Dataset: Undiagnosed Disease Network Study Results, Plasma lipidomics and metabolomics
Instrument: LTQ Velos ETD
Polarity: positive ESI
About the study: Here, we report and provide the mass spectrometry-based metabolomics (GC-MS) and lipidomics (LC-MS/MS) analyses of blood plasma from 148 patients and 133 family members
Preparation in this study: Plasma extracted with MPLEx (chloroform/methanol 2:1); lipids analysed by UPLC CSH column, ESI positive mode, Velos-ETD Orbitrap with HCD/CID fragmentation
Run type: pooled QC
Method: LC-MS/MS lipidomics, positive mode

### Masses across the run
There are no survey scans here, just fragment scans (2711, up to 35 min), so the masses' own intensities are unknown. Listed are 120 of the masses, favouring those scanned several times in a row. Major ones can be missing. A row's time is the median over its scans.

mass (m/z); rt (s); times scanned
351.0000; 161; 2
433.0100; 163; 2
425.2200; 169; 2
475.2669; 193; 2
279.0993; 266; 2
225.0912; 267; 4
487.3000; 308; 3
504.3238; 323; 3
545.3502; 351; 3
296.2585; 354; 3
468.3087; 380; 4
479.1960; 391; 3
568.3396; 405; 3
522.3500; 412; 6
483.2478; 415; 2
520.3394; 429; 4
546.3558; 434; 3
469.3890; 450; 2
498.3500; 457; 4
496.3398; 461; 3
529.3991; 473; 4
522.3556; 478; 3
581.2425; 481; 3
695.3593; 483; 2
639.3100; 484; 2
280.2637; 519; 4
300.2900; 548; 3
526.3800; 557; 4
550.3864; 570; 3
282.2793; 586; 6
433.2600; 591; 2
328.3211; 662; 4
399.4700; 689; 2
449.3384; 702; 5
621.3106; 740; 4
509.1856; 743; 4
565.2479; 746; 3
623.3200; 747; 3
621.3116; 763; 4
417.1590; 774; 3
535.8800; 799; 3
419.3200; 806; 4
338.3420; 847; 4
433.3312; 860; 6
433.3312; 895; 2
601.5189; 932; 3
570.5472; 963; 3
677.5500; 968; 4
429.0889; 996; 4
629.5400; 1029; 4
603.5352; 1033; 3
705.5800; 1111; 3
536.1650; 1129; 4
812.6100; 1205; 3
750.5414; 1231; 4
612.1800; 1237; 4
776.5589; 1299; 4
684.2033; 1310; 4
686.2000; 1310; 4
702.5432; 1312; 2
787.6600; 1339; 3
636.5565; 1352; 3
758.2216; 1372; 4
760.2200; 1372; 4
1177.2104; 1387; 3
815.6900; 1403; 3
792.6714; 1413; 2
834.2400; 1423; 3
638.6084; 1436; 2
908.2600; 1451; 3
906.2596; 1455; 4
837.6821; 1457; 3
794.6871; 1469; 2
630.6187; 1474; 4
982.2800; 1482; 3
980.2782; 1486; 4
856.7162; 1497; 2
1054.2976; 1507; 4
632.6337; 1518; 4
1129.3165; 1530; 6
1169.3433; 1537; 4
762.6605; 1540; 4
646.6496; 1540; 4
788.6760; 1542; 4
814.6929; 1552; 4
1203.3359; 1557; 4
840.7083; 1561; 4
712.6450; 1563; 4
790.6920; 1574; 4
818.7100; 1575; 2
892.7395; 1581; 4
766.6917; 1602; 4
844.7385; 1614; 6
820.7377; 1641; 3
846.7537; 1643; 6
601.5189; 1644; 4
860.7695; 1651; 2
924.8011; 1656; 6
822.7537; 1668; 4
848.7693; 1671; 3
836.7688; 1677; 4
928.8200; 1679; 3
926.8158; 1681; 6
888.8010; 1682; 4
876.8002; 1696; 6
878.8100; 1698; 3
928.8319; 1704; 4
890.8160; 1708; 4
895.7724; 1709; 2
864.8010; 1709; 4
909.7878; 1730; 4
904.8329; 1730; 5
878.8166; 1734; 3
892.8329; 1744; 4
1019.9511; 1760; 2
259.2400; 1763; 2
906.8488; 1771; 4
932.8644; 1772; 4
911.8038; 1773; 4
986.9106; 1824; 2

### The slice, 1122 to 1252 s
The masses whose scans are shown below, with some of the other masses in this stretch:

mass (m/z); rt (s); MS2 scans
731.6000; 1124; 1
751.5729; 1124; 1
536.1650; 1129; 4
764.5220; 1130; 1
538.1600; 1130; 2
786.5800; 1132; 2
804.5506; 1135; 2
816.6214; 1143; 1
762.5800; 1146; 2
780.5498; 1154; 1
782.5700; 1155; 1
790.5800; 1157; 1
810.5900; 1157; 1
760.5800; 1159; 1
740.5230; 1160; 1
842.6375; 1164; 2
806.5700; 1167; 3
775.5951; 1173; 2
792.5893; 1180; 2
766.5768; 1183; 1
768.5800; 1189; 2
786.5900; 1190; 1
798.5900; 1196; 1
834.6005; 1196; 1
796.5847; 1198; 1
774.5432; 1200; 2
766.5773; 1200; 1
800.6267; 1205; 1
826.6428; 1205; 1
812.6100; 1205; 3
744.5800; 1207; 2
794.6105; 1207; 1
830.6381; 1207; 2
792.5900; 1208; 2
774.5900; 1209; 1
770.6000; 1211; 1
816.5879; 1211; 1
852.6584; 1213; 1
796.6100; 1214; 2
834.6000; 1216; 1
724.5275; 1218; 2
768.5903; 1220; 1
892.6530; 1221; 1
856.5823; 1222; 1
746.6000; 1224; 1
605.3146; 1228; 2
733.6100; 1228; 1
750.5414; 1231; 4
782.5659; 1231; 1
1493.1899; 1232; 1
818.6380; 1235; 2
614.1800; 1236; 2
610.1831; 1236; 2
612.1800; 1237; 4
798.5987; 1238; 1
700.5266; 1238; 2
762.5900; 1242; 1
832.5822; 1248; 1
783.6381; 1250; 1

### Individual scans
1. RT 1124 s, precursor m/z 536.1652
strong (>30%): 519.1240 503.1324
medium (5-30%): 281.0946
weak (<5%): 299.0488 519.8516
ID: Reads as siloxane background ion. This scan alone may not settle the call.

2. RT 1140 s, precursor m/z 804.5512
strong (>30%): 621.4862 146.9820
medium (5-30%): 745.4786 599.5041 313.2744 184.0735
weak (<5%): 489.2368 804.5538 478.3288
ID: Ion C44H80NNaO8P+, likely [M+Na]+ of C44H80NO8P; structure open. Likely class: Glycerophospholipids.
Assigned peaks:
  146.9820: C2H5NaO4P+
  313.2744: C19H37O3+
  489.2368: C25H39NaO6P+
  745.4786: C41H71NaO8P+ (C3H9N lost)
  804.5538: C44H80NNaO8P+ (precursor)

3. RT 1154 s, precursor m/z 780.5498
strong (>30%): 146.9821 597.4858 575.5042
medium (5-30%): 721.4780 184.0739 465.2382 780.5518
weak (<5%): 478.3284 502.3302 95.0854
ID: Ion C42H80NNaO8P+, likely [M+Na]+ of C42H80NO8P; structure open. Likely class: Glycerophospholipids.
Assigned peaks:
  146.9821: C2H5NaO4P+
  465.2382: C23H39NaO6P+
  721.4780: C39H71NaO8P+ (C3H9N lost)
  780.5518: C42H80NNaO8P+ (precursor)

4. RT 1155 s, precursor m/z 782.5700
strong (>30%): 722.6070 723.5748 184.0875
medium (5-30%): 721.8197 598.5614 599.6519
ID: Best ion formula, uncertain: C44H81NO8P+. This scan alone may not settle the call.

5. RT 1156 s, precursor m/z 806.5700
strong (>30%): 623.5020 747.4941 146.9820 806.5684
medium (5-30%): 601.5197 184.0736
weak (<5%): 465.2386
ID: Likely the lipid PC 36:3 (C44H82NO8P, [M+Na]+).
Assigned peaks:
  146.9820: C2H5NaO4P+
  747.4941: C41H73NaO8P+ (C3H9N lost)
  806.5684: C44H82NNaO8P+ (precursor)

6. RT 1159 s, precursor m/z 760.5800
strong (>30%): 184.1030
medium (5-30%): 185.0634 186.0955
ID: Best ion formula, uncertain: C42H83NO8P+. Another ion of the same compound would help confirm this.

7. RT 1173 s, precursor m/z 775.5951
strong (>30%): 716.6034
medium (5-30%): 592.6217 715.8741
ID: Best ion formula, uncertain: C42H84N2O8P+.

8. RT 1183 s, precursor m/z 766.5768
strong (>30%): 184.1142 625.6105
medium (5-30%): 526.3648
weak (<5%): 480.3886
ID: Best ion formula, uncertain: C44H81NO7P+. This scan alone may not settle the call. Some main peaks are unassigned, so the spectrum may be mixed.

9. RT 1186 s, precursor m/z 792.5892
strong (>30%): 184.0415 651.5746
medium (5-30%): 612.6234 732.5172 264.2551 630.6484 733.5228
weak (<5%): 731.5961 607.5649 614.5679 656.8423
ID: Best ion formula, uncertain: C46H83NO7P+. Some main peaks are unassigned, so the spectrum may be mixed.

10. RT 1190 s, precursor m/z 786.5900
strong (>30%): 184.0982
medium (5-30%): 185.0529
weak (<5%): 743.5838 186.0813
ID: Best ion formula, uncertain: C44H83NO8P+. What was isolated is the M+2 isotope of that ion.

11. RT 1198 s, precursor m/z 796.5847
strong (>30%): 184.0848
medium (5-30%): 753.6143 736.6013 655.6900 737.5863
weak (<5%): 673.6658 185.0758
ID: Best ion formula, uncertain: C45H83NO8P+. This scan alone may not settle the call.

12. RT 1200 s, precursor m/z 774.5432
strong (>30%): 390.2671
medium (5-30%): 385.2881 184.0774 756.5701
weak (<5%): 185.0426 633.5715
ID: Best ion formula, uncertain: C45H77NO7P+. This scan alone may not settle the call.

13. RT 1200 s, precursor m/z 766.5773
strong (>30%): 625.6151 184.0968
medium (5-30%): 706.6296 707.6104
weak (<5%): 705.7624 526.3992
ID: Best ion formula, uncertain: C44H81NO7P+. This scan alone may not settle the call.

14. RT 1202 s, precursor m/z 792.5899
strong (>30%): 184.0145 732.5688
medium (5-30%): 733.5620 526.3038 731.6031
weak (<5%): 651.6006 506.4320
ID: Best ion formula, uncertain: C46H83NO7P+.

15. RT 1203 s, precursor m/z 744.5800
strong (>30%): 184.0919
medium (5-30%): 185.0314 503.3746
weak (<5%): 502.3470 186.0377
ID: Best ion formula, uncertain: C42H81NO7P+. What was isolated is the M+2 isotope of that ion.

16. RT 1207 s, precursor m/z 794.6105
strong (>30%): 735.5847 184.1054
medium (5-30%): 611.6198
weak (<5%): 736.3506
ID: Best ion formula, uncertain: C46H85NO7P+. This scan alone may not settle the call. Some main peaks are unassigned, so the spectrum may be mixed.

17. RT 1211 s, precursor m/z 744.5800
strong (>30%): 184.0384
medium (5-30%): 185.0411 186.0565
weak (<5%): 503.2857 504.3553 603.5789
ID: Best ion formula, uncertain: C42H81NO7P+. What was isolated is the M+2 isotope of that ion.

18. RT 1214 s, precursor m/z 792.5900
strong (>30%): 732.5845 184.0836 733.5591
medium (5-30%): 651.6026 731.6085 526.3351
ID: Best ion formula, uncertain: C46H83NO7P+.
Assigned peaks:
  732.5845: C45H81O5P+•

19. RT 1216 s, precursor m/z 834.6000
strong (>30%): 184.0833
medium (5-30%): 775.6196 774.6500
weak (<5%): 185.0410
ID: Best ion formula, uncertain: C48H85NO8P+. This scan alone may not settle the call.

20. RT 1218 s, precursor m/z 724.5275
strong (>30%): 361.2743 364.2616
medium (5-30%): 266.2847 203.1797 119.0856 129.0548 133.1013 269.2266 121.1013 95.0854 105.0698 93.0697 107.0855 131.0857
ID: Composition C41H75NO7P+; not identified further. Likely class: Glycerophospholipids.
Assigned peaks:
  93.0697: C7H9+
  95.0854: C7H11+
  105.0698: C8H9+
  107.0855: C8H11+
  119.0856: C9H11+
  121.1013: C9H13+
  129.0548: C6H9O3+
  131.0857: C10H11+
  133.1013: C10H13+
  203.1797: C15H23+
  266.2847: C18H36N+
  269.2266: C20H29+
  361.2743: C23H37O3+
  364.2616: C18H39NO4P+

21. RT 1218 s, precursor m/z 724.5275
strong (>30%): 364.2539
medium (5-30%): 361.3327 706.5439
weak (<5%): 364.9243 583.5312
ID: Best ion formula, uncertain: C41H75NO7P+. Likely class: Glycerophospholipids.
Assigned peaks:
  361.3327: C21H45O4+

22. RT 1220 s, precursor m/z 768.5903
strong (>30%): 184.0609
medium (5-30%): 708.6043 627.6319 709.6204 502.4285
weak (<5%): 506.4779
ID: Tentatively the lipid PC 36:2 (C44H84NO8P, [M+H-H2O]+). This scan alone may not settle the call.
Assigned peaks:
  184.0609: C8H10NO4+
  502.4285: C32H56NO3+

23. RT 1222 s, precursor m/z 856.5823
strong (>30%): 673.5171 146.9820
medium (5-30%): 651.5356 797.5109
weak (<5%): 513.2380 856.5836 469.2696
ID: Tentatively the lipid PC 40:6 (C48H84NO8P, [M+Na]+).
Assigned peaks:
  146.9820: C2H5NaO4P+
  513.2380: C27H39NaO6P+
  797.5109: C45H75NaO8P+ (C3H9N lost)
  856.5836: C48H84NNaO8P+ (precursor)

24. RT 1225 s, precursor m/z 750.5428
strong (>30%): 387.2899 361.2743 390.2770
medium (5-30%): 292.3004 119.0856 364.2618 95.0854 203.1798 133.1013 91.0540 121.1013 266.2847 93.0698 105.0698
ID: Composition C43H77NO7P+; not identified further. Likely class: Glycerophospholipids.
Assigned peaks:
  91.0540: C7H7+
  93.0698: C7H9+
  95.0854: C7H11+
  105.0698: C8H9+
  119.0856: C9H11+
  121.1013: C9H13+
  133.1013: C10H13+
  203.1798: C15H23+
  266.2847: C18H36N+
  292.3004: C20H38N+
  361.2743: C23H37O3+
  364.2618: C18H39NO4P+
  387.2899: C25H39O3+
  390.2770: C20H41NO4P+

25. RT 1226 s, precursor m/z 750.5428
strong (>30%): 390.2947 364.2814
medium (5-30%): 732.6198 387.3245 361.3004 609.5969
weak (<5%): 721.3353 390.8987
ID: Best ion formula, uncertain: C43H77NO7P+. This scan alone may not settle the call.

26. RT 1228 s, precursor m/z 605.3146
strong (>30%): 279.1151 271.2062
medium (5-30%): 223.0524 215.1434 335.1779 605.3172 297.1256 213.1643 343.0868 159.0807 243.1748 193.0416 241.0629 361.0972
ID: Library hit: Bis (2,4-di-tert-butylphenyl) pentaerythritol diphosphite; C33H50O6P2; [M+H]+; CC(C)(C)c1ccc(OP2OCC3(CO2)COP(Oc2ccc(C(C)(C)C)cc2C(C)(C)C)OC3)c(C(C)(C)C)c1.
Assigned peaks:
  159.0807: C11H11O+
  213.1643: C16H21+
  215.1434: C15H19O+
  223.0524: C11H12O3P+
  243.1748: C17H23O+
  271.2062: C19H27O+
  279.1151: C15H20O3P+
  335.1779: C19H28O3P+
  605.3172: C33H51O6P2+ (precursor)

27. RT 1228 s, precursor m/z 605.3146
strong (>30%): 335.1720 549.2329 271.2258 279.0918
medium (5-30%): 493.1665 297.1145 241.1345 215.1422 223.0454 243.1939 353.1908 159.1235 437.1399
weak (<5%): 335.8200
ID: Composition C33H51O6P2+; not identified further. This scan alone may not settle the call.

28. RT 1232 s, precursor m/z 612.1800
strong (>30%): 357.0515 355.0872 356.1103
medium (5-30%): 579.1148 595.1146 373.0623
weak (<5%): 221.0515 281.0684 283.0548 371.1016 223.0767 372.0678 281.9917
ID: Reads as siloxane background ion. This scan alone may not settle the call.

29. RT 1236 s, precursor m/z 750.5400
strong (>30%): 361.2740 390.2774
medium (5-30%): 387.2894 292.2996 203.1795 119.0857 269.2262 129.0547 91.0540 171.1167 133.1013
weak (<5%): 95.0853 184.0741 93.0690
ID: Composition C43H77NO7P+; not identified further. Likely class: Glycerophospholipids.
Assigned peaks:
  91.0540: C7H7+
  93.0690: C7H9+
  95.0853: C7H11+
  119.0857: C9H11+
  129.0547: C6H9O3+
  133.1013: C10H13+
  171.1167: C13H15+
  184.0741: C5H15NO4P+
  203.1795: C15H23+
  269.2262: C20H29+
  292.2996: C20H38N+
  361.2740: C23H37O3+
  387.2894: C25H39O3+

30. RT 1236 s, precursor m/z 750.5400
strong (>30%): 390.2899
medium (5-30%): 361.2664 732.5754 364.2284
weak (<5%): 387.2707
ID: Best ion formula, uncertain: C43H77NO7P+.
Assigned peaks:
  364.2284: C24H30NO2+

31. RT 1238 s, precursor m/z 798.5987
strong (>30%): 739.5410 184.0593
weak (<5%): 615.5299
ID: Best ion formula, uncertain: C45H85NO8P+. This scan alone may not settle the call. Some main peaks are unassigned, so the spectrum may be mixed.

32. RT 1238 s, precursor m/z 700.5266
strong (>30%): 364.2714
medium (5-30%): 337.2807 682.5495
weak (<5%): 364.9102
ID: Composition C39H75NO7P+; not identified further. This scan alone may not settle the call.

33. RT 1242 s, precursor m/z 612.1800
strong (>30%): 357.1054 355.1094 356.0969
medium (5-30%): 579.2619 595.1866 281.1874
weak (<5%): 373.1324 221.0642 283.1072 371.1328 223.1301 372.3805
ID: Reads as siloxane background ion. This scan alone may not settle the call.

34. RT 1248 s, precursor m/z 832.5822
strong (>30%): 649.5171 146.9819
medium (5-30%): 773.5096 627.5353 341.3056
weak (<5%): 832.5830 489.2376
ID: Tentatively the lipid PC 38:4 (C46H84NO8P, [M+Na]+).
Assigned peaks:
  146.9819: C2H5NaO4P+
  341.3056: C21H41O3+
  773.5096: C43H75NaO8P+ (C3H9N lost)
  832.5830: C46H84NNaO8P+ (precursor)

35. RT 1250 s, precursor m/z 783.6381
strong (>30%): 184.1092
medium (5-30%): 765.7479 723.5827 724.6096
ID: Tentatively the lipid SM 40:3;O2 (C45H87N2O6P, [M+H]+).
Assigned peaks:
  184.1092: C6H19NO3P+
  723.5827: C42H80N2O5P+ (C3H8O lost)

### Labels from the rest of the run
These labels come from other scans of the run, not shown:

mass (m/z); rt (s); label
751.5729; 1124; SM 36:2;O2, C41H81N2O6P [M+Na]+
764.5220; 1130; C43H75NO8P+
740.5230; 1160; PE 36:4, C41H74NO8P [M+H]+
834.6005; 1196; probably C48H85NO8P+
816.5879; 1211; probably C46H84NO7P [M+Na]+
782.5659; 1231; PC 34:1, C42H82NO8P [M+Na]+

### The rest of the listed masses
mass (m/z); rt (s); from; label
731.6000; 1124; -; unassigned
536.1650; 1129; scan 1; probably a siloxane background ion
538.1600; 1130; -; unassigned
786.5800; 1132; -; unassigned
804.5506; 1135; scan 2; probably C44H80NO8P [M+Na]+
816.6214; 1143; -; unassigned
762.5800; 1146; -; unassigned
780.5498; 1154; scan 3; probably C42H80NO8P [M+Na]+
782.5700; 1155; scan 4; tentatively C44H81NO8P+
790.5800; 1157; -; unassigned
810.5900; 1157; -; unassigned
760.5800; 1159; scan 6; tentatively C42H83NO8P+
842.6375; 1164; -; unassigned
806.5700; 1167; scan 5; likely PC 36:3, C44H82NO8P [M+Na]+
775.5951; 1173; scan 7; tentatively C42H84N2O8P+
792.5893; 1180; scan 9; tentatively C46H83NO7P+ (the spectrum may be mixed)
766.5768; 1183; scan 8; tentatively C44H81NO7P+ (the spectrum may be mixed)
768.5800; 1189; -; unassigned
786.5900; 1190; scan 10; perhaps an isotope peak of C44H83NO8P+
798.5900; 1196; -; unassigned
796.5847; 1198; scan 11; tentatively C45H83NO8P+
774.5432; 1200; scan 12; tentatively C45H77NO7P+
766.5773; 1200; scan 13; tentatively C44H81NO7P+
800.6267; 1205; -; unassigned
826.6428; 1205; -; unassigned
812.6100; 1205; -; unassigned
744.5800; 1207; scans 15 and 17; perhaps an isotope peak of C42H81NO7P+
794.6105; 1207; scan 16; tentatively C46H85NO7P+ (the spectrum may be mixed)
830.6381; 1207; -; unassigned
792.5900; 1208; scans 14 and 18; tentatively C46H83NO7P+
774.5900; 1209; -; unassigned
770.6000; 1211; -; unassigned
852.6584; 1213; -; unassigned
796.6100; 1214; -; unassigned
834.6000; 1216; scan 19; tentatively C48H85NO8P+
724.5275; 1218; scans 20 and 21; C41H75NO7P+
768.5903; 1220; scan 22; tentatively PC 36:2, C44H84NO8P [M+H-H2O]+
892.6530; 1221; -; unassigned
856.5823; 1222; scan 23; tentatively PC 40:6, C48H84NO8P [M+Na]+
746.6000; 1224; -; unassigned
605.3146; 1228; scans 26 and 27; putatively Bis (2,4-di-tert-butylphenyl) pentaerythritol diphosphite, C33H50O6P2 [M+H]+, usually a lab contaminant
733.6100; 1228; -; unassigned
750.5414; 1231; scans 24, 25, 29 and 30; C43H77NO7P+
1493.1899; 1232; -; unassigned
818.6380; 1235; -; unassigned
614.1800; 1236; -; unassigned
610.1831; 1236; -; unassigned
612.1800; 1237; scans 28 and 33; probably a siloxane background ion
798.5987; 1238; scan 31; tentatively C45H85NO8P+ (the spectrum may be mixed)
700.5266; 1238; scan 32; probably C39H75NO7P+
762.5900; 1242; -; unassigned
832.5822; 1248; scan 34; tentatively PC 38:4, C46H84NO8P [M+Na]+
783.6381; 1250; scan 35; tentatively SM 40:3;O2, C45H87N2O6P [M+H]+